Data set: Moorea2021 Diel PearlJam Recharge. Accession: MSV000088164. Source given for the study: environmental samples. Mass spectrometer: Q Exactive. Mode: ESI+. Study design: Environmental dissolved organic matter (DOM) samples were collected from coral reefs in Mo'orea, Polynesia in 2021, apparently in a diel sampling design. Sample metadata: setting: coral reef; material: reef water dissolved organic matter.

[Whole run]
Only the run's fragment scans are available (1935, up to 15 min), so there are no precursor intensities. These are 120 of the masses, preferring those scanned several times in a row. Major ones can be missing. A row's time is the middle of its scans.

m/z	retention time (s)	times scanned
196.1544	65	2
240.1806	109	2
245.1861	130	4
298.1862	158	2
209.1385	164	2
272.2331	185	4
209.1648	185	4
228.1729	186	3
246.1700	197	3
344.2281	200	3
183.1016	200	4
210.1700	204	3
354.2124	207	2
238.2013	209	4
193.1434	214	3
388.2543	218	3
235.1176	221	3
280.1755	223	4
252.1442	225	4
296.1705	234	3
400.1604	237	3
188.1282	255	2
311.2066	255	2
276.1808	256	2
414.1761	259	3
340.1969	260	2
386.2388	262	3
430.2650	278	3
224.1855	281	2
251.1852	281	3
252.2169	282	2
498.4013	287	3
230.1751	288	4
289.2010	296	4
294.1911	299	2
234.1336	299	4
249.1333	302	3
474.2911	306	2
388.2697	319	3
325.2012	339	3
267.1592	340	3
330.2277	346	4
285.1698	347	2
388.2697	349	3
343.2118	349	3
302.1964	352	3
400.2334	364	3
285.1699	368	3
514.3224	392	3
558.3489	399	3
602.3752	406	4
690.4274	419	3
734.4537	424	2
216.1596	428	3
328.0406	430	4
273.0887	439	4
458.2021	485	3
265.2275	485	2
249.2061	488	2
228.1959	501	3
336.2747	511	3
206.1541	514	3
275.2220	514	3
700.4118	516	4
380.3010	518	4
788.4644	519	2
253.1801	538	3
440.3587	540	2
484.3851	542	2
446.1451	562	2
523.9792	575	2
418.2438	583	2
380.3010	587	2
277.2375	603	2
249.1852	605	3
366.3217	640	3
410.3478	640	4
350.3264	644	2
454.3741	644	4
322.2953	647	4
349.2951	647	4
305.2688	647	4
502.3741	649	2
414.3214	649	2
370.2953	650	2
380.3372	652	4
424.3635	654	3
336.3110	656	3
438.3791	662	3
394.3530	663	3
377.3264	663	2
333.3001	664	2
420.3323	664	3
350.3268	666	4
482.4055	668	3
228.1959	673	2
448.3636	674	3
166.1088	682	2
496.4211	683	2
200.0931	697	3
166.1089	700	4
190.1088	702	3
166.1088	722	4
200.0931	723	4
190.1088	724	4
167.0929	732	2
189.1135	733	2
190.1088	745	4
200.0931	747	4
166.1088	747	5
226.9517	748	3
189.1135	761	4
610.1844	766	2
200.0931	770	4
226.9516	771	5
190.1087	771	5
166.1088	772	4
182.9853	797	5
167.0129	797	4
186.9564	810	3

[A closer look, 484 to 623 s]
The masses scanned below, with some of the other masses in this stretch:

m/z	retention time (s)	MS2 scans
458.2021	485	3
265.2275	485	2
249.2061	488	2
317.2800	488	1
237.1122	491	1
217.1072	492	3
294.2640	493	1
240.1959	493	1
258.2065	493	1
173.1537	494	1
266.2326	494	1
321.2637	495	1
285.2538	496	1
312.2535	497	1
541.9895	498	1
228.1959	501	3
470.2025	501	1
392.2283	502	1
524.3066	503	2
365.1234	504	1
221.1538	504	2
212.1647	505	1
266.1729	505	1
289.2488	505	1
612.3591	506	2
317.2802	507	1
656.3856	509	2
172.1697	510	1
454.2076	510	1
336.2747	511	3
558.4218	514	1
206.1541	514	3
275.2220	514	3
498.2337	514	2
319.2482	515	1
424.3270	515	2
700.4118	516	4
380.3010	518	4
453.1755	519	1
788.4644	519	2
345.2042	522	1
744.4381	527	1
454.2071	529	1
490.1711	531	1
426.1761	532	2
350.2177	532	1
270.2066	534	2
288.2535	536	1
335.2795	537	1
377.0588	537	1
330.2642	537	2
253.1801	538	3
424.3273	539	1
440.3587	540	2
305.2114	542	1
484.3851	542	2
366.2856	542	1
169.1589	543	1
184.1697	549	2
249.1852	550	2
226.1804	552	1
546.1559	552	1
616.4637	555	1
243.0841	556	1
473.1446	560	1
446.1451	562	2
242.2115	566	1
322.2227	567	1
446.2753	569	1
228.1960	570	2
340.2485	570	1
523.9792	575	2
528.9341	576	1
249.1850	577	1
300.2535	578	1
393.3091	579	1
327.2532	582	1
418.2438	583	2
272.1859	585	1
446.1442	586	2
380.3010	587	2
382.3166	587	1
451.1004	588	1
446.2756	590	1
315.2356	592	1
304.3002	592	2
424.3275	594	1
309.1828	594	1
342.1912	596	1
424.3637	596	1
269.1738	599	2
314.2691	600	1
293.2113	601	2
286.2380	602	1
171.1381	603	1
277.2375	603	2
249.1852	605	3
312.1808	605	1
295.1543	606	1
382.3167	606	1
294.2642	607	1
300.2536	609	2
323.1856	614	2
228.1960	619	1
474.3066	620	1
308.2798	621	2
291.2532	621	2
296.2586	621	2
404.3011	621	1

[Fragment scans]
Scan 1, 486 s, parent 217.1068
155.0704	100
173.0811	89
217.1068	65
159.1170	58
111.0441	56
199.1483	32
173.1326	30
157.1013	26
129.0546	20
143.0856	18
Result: Best ion formula, uncertain: C10H17O5+. A better scan would help confirm this.
Annotated peaks:
111.0441 C6H7O2+
129.0546 C6H9O3+
155.0704 C8H11O3+
173.0811 C8H13O4+
217.1068 C10H17O5+ precursor

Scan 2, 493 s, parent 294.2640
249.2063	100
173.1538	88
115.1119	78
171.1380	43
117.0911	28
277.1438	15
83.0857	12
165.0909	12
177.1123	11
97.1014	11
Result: Ion C15H36NO4+, likely [M+NH4]+ of C15H32O4; structure open.
Annotated peaks:
83.0857 C6H11+
97.1014 C7H13+
115.1119 C7H15O+
117.0911 C6H13O2+
249.2063 C13H29O4+
Chance of each structure for C15H32O4 [M+NH4]+:
1-[2-[2-(2-ethoxypropoxy)propoxy]propoxy]butane, CCCCOCC(C)OCC(C)OCC(C)OCC (0.11)
other (0.89)

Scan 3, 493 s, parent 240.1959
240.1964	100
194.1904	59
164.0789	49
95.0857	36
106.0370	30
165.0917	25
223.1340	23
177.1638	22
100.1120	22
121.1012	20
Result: Composition C14H26NO2+; not identified further.
Annotated peaks:
95.0857 C7H11+
100.1120 C6H14N+
121.1012 C9H13+
177.1638 C13H21+
194.1904 C13H24N+
240.1964 C14H26NO2+ precursor

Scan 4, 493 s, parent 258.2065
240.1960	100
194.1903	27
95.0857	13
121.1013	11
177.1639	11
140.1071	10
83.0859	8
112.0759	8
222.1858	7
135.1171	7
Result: Ion C14H28NO3+, likely [M+H]+ of C14H27NO3; structure open.
Annotated peaks:
83.0859 C6H11+
95.0857 C7H11+
112.0759 C6H10NO+
121.1013 C9H13+
135.1171 C10H15+
140.1071 C8H14NO+
177.1639 C13H21+
194.1903 C13H24N+
222.1858 C14H24NO+
240.1960 C14H26NO2+
Chance of each structure for C14H27NO3 [M+H]+:
14-amino-14-oxotetradecanoic acid, NC(=O)CCCCCCCCCCCCC(=O)O (in silico) (0.12)
14-amino-7-oxotetradecanoic acid, NCCCCCCCC(=O)CCCCCC(=O)O (0.06)
other (0.82)

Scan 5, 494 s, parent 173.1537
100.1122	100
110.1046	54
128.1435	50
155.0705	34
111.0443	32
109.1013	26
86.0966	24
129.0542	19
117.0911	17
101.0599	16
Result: Precursor loses C4H8 to 117.0911. Small ions: 128.1435 C8H18N+, 117.0911 C6H13O2+, 101.0599 C5H9O2+, 100.1122 C6H14N+. No confident formula. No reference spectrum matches.

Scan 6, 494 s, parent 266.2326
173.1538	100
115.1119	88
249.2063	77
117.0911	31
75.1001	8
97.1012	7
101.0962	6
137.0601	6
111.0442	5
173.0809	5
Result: Tentatively Tri(propylene glycol) butyl ether, CCCCOCC(C)OCC(C)OCC(C)O (C13H28O4, [M+NH4]+).
Annotated peaks:
97.1012 C7H13+
101.0962 C6H13O+
115.1119 C7H15O+
117.0911 C6H13O2+
173.1538 C10H21O2+
249.2063 C13H29O4+
Chance of each structure for C13H28O4 [M+NH4]+:
Tri(propylene glycol) butyl ether, CCCCOCC(C)OCC(C)OCC(C)O (0.70)
3-[3-(3-butoxypropoxy)propoxy]propan-1-ol, CCCCOCCCOCCCOCCCO (0.08)
other (0.22)

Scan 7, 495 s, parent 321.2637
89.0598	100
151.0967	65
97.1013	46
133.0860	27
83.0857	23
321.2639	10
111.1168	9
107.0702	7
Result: Composition C17H37O5+; not identified further. Likely class: Organooxygen compounds.
Annotated peaks:
83.0857 C6H11+
97.1013 C7H13+
107.0702 C4H11O3+
111.1168 C8H15+
151.0967 C6H15O4+
321.2639 C17H37O5+ precursor

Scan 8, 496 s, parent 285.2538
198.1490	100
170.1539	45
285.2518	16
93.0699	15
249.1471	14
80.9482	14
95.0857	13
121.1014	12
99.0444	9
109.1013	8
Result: Best ion formula, uncertain: C16H33N2O2+. Another ion of the same compound would help confirm this.
Annotated peaks:
93.0699 C7H9+
95.0857 C7H11+
99.0444 C5H7O2+
109.1013 C8H13+
121.1014 C9H13+
170.1539 C10H20NO+
198.1490 C11H20NO2+
285.2518 C16H33N2O2+ precursor

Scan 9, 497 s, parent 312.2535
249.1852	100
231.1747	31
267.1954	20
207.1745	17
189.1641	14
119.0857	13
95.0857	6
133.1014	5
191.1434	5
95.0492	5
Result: Ion C18H34NO3+, likely [M+NH4]+ of C18H30O3; structure open.
Annotated peaks:
95.0492 C6H7O+
95.0857 C7H11+
119.0857 C9H11+
133.1014 C10H13+
207.1745 C14H23O+
231.1747 C16H23O+
249.1852 C16H25O2+
267.1954 C16H27O3+

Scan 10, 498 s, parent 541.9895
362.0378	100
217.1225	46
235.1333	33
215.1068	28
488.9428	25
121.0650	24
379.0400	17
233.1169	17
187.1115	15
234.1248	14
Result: Small ions: 121.0650 C8H9O+. No confident formula. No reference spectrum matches.

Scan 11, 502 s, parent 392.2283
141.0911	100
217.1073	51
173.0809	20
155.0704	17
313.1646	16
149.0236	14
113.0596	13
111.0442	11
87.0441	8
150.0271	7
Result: Ion C18H34NO8+, likely [M+NH4]+ of C18H30O8; structure open.
Annotated peaks:
87.0441 C4H7O2+
111.0442 C6H7O2+
113.0596 C6H9O2+
141.0911 C8H13O2+
149.0236 C8H5O3+
155.0704 C8H11O3+
173.0809 C8H13O4+
217.1073 C10H17O5+
313.1646 C16H25O6+

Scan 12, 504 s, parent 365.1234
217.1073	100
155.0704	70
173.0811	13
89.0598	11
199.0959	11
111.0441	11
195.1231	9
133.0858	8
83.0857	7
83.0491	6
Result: Ion C18H21O8+, likely [M+H]+ of C18H20O8; structure open.
Annotated peaks:
83.0491 C5H7O+
83.0857 C6H11+
89.0598 C4H9O2+
111.0441 C6H7O2+
133.0858 C6H13O3+
155.0704 C8H11O3+
173.0811 C8H13O4+
199.0959 C10H15O4+
217.1073 C10H17O5+
Chance of each structure for C18H20O8 [M+H]+:
O=C1CCCCC(=O)OCCOC(=O)c2cccc(c2)C(=O)OCCO1 (0.18)
O=C1CCCCC(=O)OCCOC(=O)c2ccccc2C(=O)OCCO1 (in silico) (0.07)
other (0.75)

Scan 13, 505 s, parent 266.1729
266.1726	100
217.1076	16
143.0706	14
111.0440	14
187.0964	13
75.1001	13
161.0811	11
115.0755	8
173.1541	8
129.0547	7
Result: Best ion formula, uncertain: C13H25NNaO3+. Another ion of the same compound would help confirm this.
Annotated peaks:
111.0440 C6H7O2+
115.0755 C6H11O2+
129.0547 C6H9O3+
143.0706 C7H11O3+
173.1541 C10H21O2+
266.1726 C13H25NNaO3+ precursor

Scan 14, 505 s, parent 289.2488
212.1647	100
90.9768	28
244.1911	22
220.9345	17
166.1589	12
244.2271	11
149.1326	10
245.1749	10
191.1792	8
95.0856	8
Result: Best ion formula, uncertain: C15H33N2O3+.
Annotated peaks:
95.0856 C7H11+
149.1326 C11H17+
191.1792 C14H23+
212.1647 C12H22NO2+
244.1911 C13H26NO3+
244.2271 C14H30NO2+

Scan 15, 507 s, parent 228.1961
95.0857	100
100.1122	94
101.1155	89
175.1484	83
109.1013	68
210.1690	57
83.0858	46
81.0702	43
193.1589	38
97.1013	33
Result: Ion C13H26NO2+, likely [M+H]+ of C13H25NO2; structure open.
Annotated peaks:
81.0702 C6H9+
83.0858 C6H11+
95.0857 C7H11+
97.1013 C7H13+
100.1122 C6H14N+
109.1013 C8H13+
175.1484 C13H19+
193.1589 C13H21O+

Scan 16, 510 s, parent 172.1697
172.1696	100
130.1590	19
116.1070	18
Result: Ion C10H22NO+, likely [M+H]+ of C10H21NO; structure open.
Annotated peaks:
116.1070 C6H14NO+
130.1590 C8H20N+
172.1696 C10H22NO+ precursor
Chance of each structure for C10H21NO [M+H]+:
N,N-Dibutylacetamide, CCCCN(CCCC)C(C)=O (0.39)
other (0.61)

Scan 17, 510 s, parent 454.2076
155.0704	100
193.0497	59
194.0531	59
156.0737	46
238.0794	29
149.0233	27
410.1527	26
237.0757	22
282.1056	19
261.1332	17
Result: Small ions: 155.0704 C8H11O3+. No confident formula. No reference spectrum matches.

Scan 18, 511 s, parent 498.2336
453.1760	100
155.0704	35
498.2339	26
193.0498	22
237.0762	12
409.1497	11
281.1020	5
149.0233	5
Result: Best ion formula, uncertain: C24H36NO10+. A better scan would help confirm this.
Annotated peaks:
149.0233 C8H5O3+
155.0704 C8H11O3+
193.0498 C10H9O4+
237.0762 C12H13O5+
281.1020 C14H17O6+
409.1497 C20H25O9+
453.1760 C22H29O10+
498.2339 C24H36NO10+ precursor

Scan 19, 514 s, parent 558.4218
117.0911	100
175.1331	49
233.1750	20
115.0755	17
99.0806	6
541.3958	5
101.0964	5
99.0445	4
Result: Tentatively PPG (9), CC(O)COC(C)COC(C)COC(C)COC(C)COC(C)COC(C)COC(C)COC(C)CO (C27H56O10, [M+NH4]+).
Annotated peaks:
99.0445 C5H7O2+
99.0806 C6H11O+
101.0964 C6H13O+
115.0755 C6H11O2+
117.0911 C6H13O2+
175.1331 C9H19O3+
233.1750 C12H25O4+
541.3958 C27H57O10+
Chance of each structure for C27H56O10 [M+NH4]+:
PPG (9), CC(O)COC(C)COC(C)COC(C)COC(C)COC(C)COC(C)COC(C)COC(C)CO (0.67)
other (0.33)

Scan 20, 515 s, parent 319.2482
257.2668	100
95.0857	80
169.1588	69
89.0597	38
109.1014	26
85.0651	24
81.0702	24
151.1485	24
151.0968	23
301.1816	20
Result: Best ion formula, uncertain: C17H35O5+. Another ion of the same compound would help confirm this.
Annotated peaks:
81.0702 C6H9+
85.0651 C5H9O+
95.0857 C7H11+
109.1014 C8H13+
151.0968 C6H15O4+
151.1485 C11H19+
169.1588 C11H21O+

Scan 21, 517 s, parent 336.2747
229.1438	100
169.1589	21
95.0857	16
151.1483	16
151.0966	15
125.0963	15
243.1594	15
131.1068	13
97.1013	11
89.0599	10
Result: Best ion formula, uncertain: C17H38NO5+.
Annotated peaks:
95.0857 C7H11+
97.1013 C7H13+
125.0963 C8H13O+
131.1068 C7H15O2+
151.0966 C6H15O4+
151.1483 C11H19+
169.1589 C11H21O+

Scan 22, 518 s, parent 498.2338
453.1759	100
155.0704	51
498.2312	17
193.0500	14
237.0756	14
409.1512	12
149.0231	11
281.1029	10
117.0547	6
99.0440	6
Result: Precursor loses C2H7N to 453.1759. Tentative formulas, best first: C24H36NO10+ 0.81. Assuming C24H36NO10+: peaks explained: 453.1759 C22H29O10+, 409.1512 C20H25O9+, 281.1029 C14H17O6+, 237.0756 C12H13O5+, 193.0500 C10H9O4+, 155.0704 C8H11O3+, 149.0231 C8H5O3+, 117.0547 C5H9O3+, 99.0440 C5H7O2+. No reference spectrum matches.

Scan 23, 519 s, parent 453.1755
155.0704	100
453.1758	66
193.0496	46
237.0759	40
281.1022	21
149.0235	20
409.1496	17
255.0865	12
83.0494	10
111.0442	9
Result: Best ion formula, uncertain: C22H29O10+.
Annotated peaks:
83.0494 C5H7O+
111.0442 C6H7O2+
149.0235 C8H5O3+
155.0704 C8H11O3+
193.0496 C10H9O4+
237.0759 C12H13O5+
255.0865 C12H15O6+
281.1022 C14H17O6+
409.1496 C20H25O9+
453.1758 C22H29O10+ precursor

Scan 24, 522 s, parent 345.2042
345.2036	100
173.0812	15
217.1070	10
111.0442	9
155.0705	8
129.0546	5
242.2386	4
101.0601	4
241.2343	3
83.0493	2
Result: Best ion formula, uncertain: C19H30NaO4+. Another ion of the same compound would help confirm this.
Annotated peaks:
83.0493 C5H7O+
101.0601 C5H9O2+
111.0442 C6H7O2+
129.0546 C6H9O3+
155.0705 C8H11O3+
173.0812 C8H13O4+
345.2036 C19H30NaO4+ precursor

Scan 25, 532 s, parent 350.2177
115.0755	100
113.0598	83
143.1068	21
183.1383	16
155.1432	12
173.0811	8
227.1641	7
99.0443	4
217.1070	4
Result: Ion C16H32NO7+, likely [M+NH4]+ of C16H28O7; structure open.
Annotated peaks:
99.0443 C5H7O2+
113.0598 C6H9O2+
115.0755 C6H11O2+
143.1068 C8H15O2+
155.1432 C10H19O+
173.0811 C8H13O4+
183.1383 C11H19O2+
217.1070 C10H17O5+
227.1641 C13H23O3+
Chance of each structure for C16H28O7 [M+NH4]+:
6-[2-(2-hexanoyloxyethoxy)ethoxy]-6-oxohexanoic acid, CCCCCC(=O)OCCOCCOC(=O)CCCCC(=O)O (0.10)
other (0.90)

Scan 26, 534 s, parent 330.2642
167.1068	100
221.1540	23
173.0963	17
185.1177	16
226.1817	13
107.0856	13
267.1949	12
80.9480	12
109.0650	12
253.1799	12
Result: Ion C18H36NO4+, likely [M+NH4]+ of C18H32O4; structure open.
Annotated peaks:
107.0856 C8H11+
109.0650 C7H9O+
167.1068 C10H15O2+
173.0963 C12H13O+
185.1177 C10H17O3+
253.1799 C15H25O3+
267.1949 C16H27O3+

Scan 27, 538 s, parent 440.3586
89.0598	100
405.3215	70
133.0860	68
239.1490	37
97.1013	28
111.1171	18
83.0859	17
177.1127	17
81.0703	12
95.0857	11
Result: Ion C22H50NO7+, likely [M+NH4]+ of C22H46O7; structure open.
Annotated peaks:
81.0703 C6H9+
83.0859 C6H11+
89.0598 C4H9O2+
95.0857 C7H11+
97.1013 C7H13+
111.1171 C8H15+
133.0860 C6H13O3+
177.1127 C8H17O4+
239.1490 C10H23O6+
405.3215 C22H45O6+

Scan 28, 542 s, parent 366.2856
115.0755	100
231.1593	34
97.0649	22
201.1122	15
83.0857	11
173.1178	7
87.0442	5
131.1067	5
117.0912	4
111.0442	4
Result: Ion C18H40NO6+, likely [M+NH4]+ of C18H36O6; structure open.
Annotated peaks:
83.0857 C6H11+
87.0442 C4H7O2+
97.0649 C6H9O+
111.0442 C6H7O2+
115.0755 C6H11O2+
117.0912 C6H13O2+
131.1067 C7H15O2+
173.1178 C9H17O3+
201.1122 C10H17O4+

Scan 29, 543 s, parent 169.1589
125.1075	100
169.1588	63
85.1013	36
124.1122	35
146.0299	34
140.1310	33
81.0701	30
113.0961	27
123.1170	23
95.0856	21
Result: Ion C11H21O+, likely [M+H]+ of C11H20O; structure open. Much of the strong signal is not assigned to this ion.

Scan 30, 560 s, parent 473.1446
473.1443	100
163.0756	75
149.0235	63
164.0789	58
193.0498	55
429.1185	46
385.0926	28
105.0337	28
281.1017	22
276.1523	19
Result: [M+H]+ of C24H24O10; a weak lead is O=C1OCCOCCOC(=O)c2ccc(cc2)C(=O)OCCOCCOC(=O)c2ccc1cc2 or something close to it.
Annotated peaks:
105.0337 C7H5O+
149.0235 C8H5O3+
163.0756 C10H11O2+
193.0498 C10H9O4+
276.1523 C20H20O+•
281.1017 C14H17O6+
385.0926 C20H17O8+
429.1185 C22H21O9+
473.1443 C24H25O10+ precursor
Chance of each structure for C24H24O10 [M+H]+:
O=C1OCCOCCOC(=O)c2ccc(cc2)C(=O)OCCOCCOC(=O)c2ccc1cc2 (0.26)
O=C1OCCOCCOC(=O)c2ccccc2C(=O)OCCOCCOC(=O)c2ccccc21 (0.06)
other (0.68)

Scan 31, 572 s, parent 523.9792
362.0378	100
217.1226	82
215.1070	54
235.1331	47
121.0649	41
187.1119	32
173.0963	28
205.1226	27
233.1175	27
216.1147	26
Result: Small ions: 121.0649 C8H9O+. Tentative formulas, best first: C16H19BrN3O8S2+ 0.34. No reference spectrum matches.

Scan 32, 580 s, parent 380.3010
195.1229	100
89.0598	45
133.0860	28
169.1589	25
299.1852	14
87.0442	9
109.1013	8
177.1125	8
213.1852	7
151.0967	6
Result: Ion C19H42NO6+, likely [M+NH4]+ of C19H38O6; structure open.
Annotated peaks:
87.0442 C4H7O2+
89.0598 C4H9O2+
109.1013 C8H13+
133.0860 C6H13O3+
151.0967 C6H15O4+
169.1589 C11H21O+
177.1125 C8H17O4+
195.1229 C8H19O5+

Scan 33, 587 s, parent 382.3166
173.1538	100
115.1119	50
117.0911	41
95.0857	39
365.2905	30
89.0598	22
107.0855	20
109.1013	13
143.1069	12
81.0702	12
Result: Ion C19H44NO6+, likely [M+NH4]+ of C19H40O6; structure open. A better scan would help confirm this.
Annotated peaks:
81.0702 C6H9+
89.0598 C4H9O2+
95.0857 C7H11+
107.0855 C8H11+
109.1013 C8H13+
115.1119 C7H15O+
117.0911 C6H13O2+
143.1069 C8H15O2+
173.1538 C10H21O2+
365.2905 C19H41O6+

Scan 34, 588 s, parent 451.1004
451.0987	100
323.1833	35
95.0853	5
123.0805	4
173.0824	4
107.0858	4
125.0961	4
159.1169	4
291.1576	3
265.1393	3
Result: Composition C22H20NaO9+; not identified further. Another ion of the same compound would help confirm this.

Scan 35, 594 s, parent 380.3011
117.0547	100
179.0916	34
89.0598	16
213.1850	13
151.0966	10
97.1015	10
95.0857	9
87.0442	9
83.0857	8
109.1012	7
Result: Best ion formula, uncertain: C19H42NO6+.
Annotated peaks:
83.0857 C6H11+
87.0442 C4H7O2+
89.0598 C4H9O2+
95.0857 C7H11+
97.1015 C7H13+
109.1012 C8H13+
117.0547 C5H9O3+
151.0966 C6H15O4+
179.0916 C7H15O5+
Chance of each structure for C19H38O6 [M+NH4]+:
methyl 2-[2-[2-(2-decoxyethoxy)ethoxy]ethoxy]acetate, CCCCCCCCCCOCCOCCOCCOCC(=O)OC (0.07)
tert-butyl 3-[2-[2-(2-hexoxyethoxy)ethoxy]ethoxy]propanoate, CCCCCCOCCOCCOCCOCCC(=O)OC(C)(C)C (0.03)
other (0.90)

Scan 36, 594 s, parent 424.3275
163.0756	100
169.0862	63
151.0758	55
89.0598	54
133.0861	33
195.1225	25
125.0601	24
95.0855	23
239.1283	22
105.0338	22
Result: Tentative formulas, best first: C21H46NO7+ 0.53. The first would be C21H42O7 as [M+NH4]+. Assuming C21H46NO7+: fragments: 195.1225 C8H19O5+, 169.0862 C9H13O3+, 163.0756 C10H11O2+, 151.0758 C9H11O2+, 133.0861 C6H13O3+, 125.0601 C7H9O2+, 105.0338 C7H5O+, 95.0855 C7H11+, 89.0598 C4H9O2+. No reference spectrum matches.

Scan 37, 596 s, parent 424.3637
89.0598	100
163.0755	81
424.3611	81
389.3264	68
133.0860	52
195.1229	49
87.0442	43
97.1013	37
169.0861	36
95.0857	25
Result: Precursor loses H2O + NH3 to 389.3264. Small ions: 133.0860 C6H13O3+, 97.1013 C7H13+, 95.0857 C7H11+, 89.0598 C4H9O2+, 87.0442 C4H7O2+. No confident formula. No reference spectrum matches.

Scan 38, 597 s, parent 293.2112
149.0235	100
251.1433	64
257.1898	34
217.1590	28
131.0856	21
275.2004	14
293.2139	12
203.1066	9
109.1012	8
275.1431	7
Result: Ion C18H29O3+, likely [M+H]+ of C18H28O3; structure open.

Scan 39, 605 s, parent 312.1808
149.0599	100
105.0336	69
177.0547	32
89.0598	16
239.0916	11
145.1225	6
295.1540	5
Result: Tentatively 2-(2-butoxyethoxy)ethyl 2-oxo-2-phenylacetate, CCCCOCCOCCOC(=O)C(=O)c1ccccc1 (C16H22O5, [M+NH4]+).
Annotated peaks:
89.0598 C4H9O2+
105.0336 C7H5O+
145.1225 C8H17O2+
149.0599 C9H9O2+
239.0916 C12H15O5+
295.1540 C16H23O5+
Chance of each structure for C16H22O5 [M+NH4]+:
2-(2-butoxyethoxy)ethyl 2-oxo-2-phenylacetate, CCCCOCCOCCOC(=O)C(=O)c1ccccc1 (0.65)
other (0.35)

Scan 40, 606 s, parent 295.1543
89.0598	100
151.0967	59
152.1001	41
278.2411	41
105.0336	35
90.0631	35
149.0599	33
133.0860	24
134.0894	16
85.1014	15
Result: Elutes with scan 39, and together they fit one molecule, C16H22O5, as [M+NH4]+ there and [M+H]+ here. [M+H]+ of C16H22O5; a weak lead is 2-(2-butoxyethoxy)ethyl 2-oxo-2-phenylacetate, CCCCOCCOCCOC(=O)C(=O)c1ccccc1 or something close to it.
Annotated peaks:
85.1014 C6H13+
89.0598 C4H9O2+
105.0336 C7H5O+
133.0860 C6H13O3+
149.0599 C9H9O2+
151.0967 C6H15O4+
Chance of each structure for C16H22O5 [M+H]+:
2-(2-butoxyethoxy)ethyl 2-oxo-2-phenylacetate, CCCCOCCOCCOC(=O)C(=O)c1ccccc1 (0.35)
other (0.65)

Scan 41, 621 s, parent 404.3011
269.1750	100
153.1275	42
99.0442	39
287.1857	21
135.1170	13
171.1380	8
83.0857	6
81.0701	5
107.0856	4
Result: Best ion formula, uncertain: C21H42NO6+.
Annotated peaks:
81.0701 C6H9+
83.0857 C6H11+
99.0442 C5H7O2+
107.0856 C8H11+
135.1170 C10H15+
153.1275 C10H17O+
171.1380 C10H19O2+
287.1857 C15H27O5+

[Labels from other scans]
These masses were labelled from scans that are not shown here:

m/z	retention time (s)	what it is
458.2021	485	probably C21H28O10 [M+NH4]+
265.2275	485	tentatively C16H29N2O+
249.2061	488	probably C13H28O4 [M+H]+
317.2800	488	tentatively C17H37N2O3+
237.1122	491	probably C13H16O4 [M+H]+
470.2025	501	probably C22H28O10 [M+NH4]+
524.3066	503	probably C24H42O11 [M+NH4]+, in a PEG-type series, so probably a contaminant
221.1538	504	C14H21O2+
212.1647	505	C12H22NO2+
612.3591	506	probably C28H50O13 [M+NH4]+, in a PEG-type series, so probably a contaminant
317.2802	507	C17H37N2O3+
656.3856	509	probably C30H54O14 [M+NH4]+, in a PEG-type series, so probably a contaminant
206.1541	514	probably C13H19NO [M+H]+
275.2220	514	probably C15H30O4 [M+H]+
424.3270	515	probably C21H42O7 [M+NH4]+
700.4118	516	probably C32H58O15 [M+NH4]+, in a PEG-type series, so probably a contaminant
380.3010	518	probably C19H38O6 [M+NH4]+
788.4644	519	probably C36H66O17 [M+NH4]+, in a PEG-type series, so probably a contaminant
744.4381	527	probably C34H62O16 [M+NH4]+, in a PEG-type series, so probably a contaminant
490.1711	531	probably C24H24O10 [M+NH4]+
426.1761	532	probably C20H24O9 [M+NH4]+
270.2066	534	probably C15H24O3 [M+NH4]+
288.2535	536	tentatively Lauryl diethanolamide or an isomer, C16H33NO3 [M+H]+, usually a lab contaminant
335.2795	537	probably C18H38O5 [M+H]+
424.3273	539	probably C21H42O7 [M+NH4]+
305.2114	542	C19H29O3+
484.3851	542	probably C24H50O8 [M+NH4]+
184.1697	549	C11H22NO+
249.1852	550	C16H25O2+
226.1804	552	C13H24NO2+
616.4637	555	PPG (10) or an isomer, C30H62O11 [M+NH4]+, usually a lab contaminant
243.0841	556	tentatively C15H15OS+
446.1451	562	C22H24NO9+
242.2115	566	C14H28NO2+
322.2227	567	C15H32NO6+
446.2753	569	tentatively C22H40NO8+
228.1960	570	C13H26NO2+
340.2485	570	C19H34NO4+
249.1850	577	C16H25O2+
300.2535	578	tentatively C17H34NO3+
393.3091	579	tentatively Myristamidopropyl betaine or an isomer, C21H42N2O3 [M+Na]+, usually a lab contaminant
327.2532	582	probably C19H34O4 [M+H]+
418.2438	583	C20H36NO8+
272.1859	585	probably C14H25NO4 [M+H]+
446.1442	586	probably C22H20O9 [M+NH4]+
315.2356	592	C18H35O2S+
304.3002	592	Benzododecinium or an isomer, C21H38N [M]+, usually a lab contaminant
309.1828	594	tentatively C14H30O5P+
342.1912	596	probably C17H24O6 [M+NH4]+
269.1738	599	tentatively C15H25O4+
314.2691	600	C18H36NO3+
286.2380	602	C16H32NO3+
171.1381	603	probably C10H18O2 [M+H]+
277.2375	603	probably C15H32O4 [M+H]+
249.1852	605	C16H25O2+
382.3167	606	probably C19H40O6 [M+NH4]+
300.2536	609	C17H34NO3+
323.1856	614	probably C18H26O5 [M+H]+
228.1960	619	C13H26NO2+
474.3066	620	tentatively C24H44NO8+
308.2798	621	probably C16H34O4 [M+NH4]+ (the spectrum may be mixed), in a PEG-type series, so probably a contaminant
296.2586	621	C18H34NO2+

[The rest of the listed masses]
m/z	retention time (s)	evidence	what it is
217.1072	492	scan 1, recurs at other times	tentatively C10H17O5+ (perhaps background, or a peak's tail)
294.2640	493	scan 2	probably C15H32O4 [M+NH4]+
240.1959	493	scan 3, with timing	probably [M+H-H2O]+ of the molecule that gives 258.2065 (C14H27NO3)
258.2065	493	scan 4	probably C14H27NO3 [M+H]+
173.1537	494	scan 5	unknown
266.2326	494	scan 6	tentatively Tri(propylene glycol) butyl ether, C13H28O4 [M+NH4]+, usually a lab contaminant
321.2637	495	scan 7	C17H37O5+
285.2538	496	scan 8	tentatively C16H33N2O2+
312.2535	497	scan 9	probably C18H30O3 [M+NH4]+
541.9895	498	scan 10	unknown
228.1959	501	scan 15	probably C13H25NO2 [M+H]+
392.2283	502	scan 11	probably C18H30O8 [M+NH4]+
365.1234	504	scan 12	probably C18H20O8 [M+H]+
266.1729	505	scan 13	tentatively C13H25NNaO3+
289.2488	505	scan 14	tentatively C15H33N2O3+
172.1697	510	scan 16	probably C10H21NO [M+H]+
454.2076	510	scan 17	unknown
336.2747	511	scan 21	tentatively C17H38NO5+
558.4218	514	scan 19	tentatively PPG (9), C27H56O10 [M+NH4]+, usually a lab contaminant
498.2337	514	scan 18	tentatively C24H36NO10+
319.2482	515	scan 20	tentatively C17H35O5+
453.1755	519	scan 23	tentatively C22H29O10+
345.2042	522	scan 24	tentatively C19H30NaO4+
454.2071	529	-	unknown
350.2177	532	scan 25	probably C16H28O7 [M+NH4]+
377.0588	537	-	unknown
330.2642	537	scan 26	probably C18H32O4 [M+NH4]+
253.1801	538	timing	probably [M+H]+ of the molecule that gives 270.2066 (C15H24O3)
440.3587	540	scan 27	probably C22H46O7 [M+NH4]+
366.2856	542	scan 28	probably C18H36O6 [M+NH4]+
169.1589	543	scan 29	probably C11H20O [M+H]+ (the spectrum may be mixed)
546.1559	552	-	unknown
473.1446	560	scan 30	tentatively O=C1OCCOCCOC(=O)c2ccc(cc2)C(=O)OCCOCCOC(=O)c2ccc1cc2 or an isomer, C24H24O10 [M+H]+, usually a lab contaminant
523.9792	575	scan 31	unknown
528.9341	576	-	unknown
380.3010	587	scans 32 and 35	probably C19H38O6 [M+NH4]+
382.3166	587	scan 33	probably C19H40O6 [M+NH4]+
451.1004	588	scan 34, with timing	probably [M+Na]+ of the molecule that gives 446.1442 (C22H20O9)
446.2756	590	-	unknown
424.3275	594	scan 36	unknown
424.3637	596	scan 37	unknown
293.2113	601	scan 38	probably C18H28O3 [M+H]+
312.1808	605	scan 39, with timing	probably [M+NH4]+ of the molecule that gives 295.1543 (C16H22O5)
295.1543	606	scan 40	tentatively 2-(2-butoxyethoxy)ethyl 2-oxo-2-phenylacetate or an isomer, C16H22O5 [M+H]+
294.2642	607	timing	probably [M+NH4]+ of the molecule that gives 277.2375 (C15H32O4)
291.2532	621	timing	probably [M+H]+ of the molecule that gives 308.2798 (C16H34O4), in a PEG-type series, so probably a contaminant
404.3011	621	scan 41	tentatively C21H42NO6+

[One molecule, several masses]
- At 493 s, 2 masses probably come from one molecule, C14H27NO3: 258.2065 [M+H]+ and 240.1959 [M+H-H2O]+.
- At 534 s, 2 masses probably come from one molecule, C15H24O3: 270.2066 [M+NH4]+ and 253.1801 [M+H]+.
- At 586 s, 2 masses probably come from one molecule, C22H20O9: 446.1442 [M+NH4]+ and 451.1004 [M+Na]+.
- At 603 s, 2 masses probably come from one molecule, C15H32O4: 277.2375 [M+H]+ and 294.2642 [M+NH4]+.
- At 606 s, 2 masses probably come from one molecule, tentatively 2-(2-butoxyethoxy)ethyl 2-oxo-2-phenylacetate or an isomer (C16H22O5): 295.1543 [M+H]+ and 312.1808 [M+NH4]+.
- At 621 s, 2 masses probably come from one molecule, C16H34O4, in a PEG-type series, so probably a contaminant: 308.2798 [M+NH4]+ and 291.2532 [M+H]+.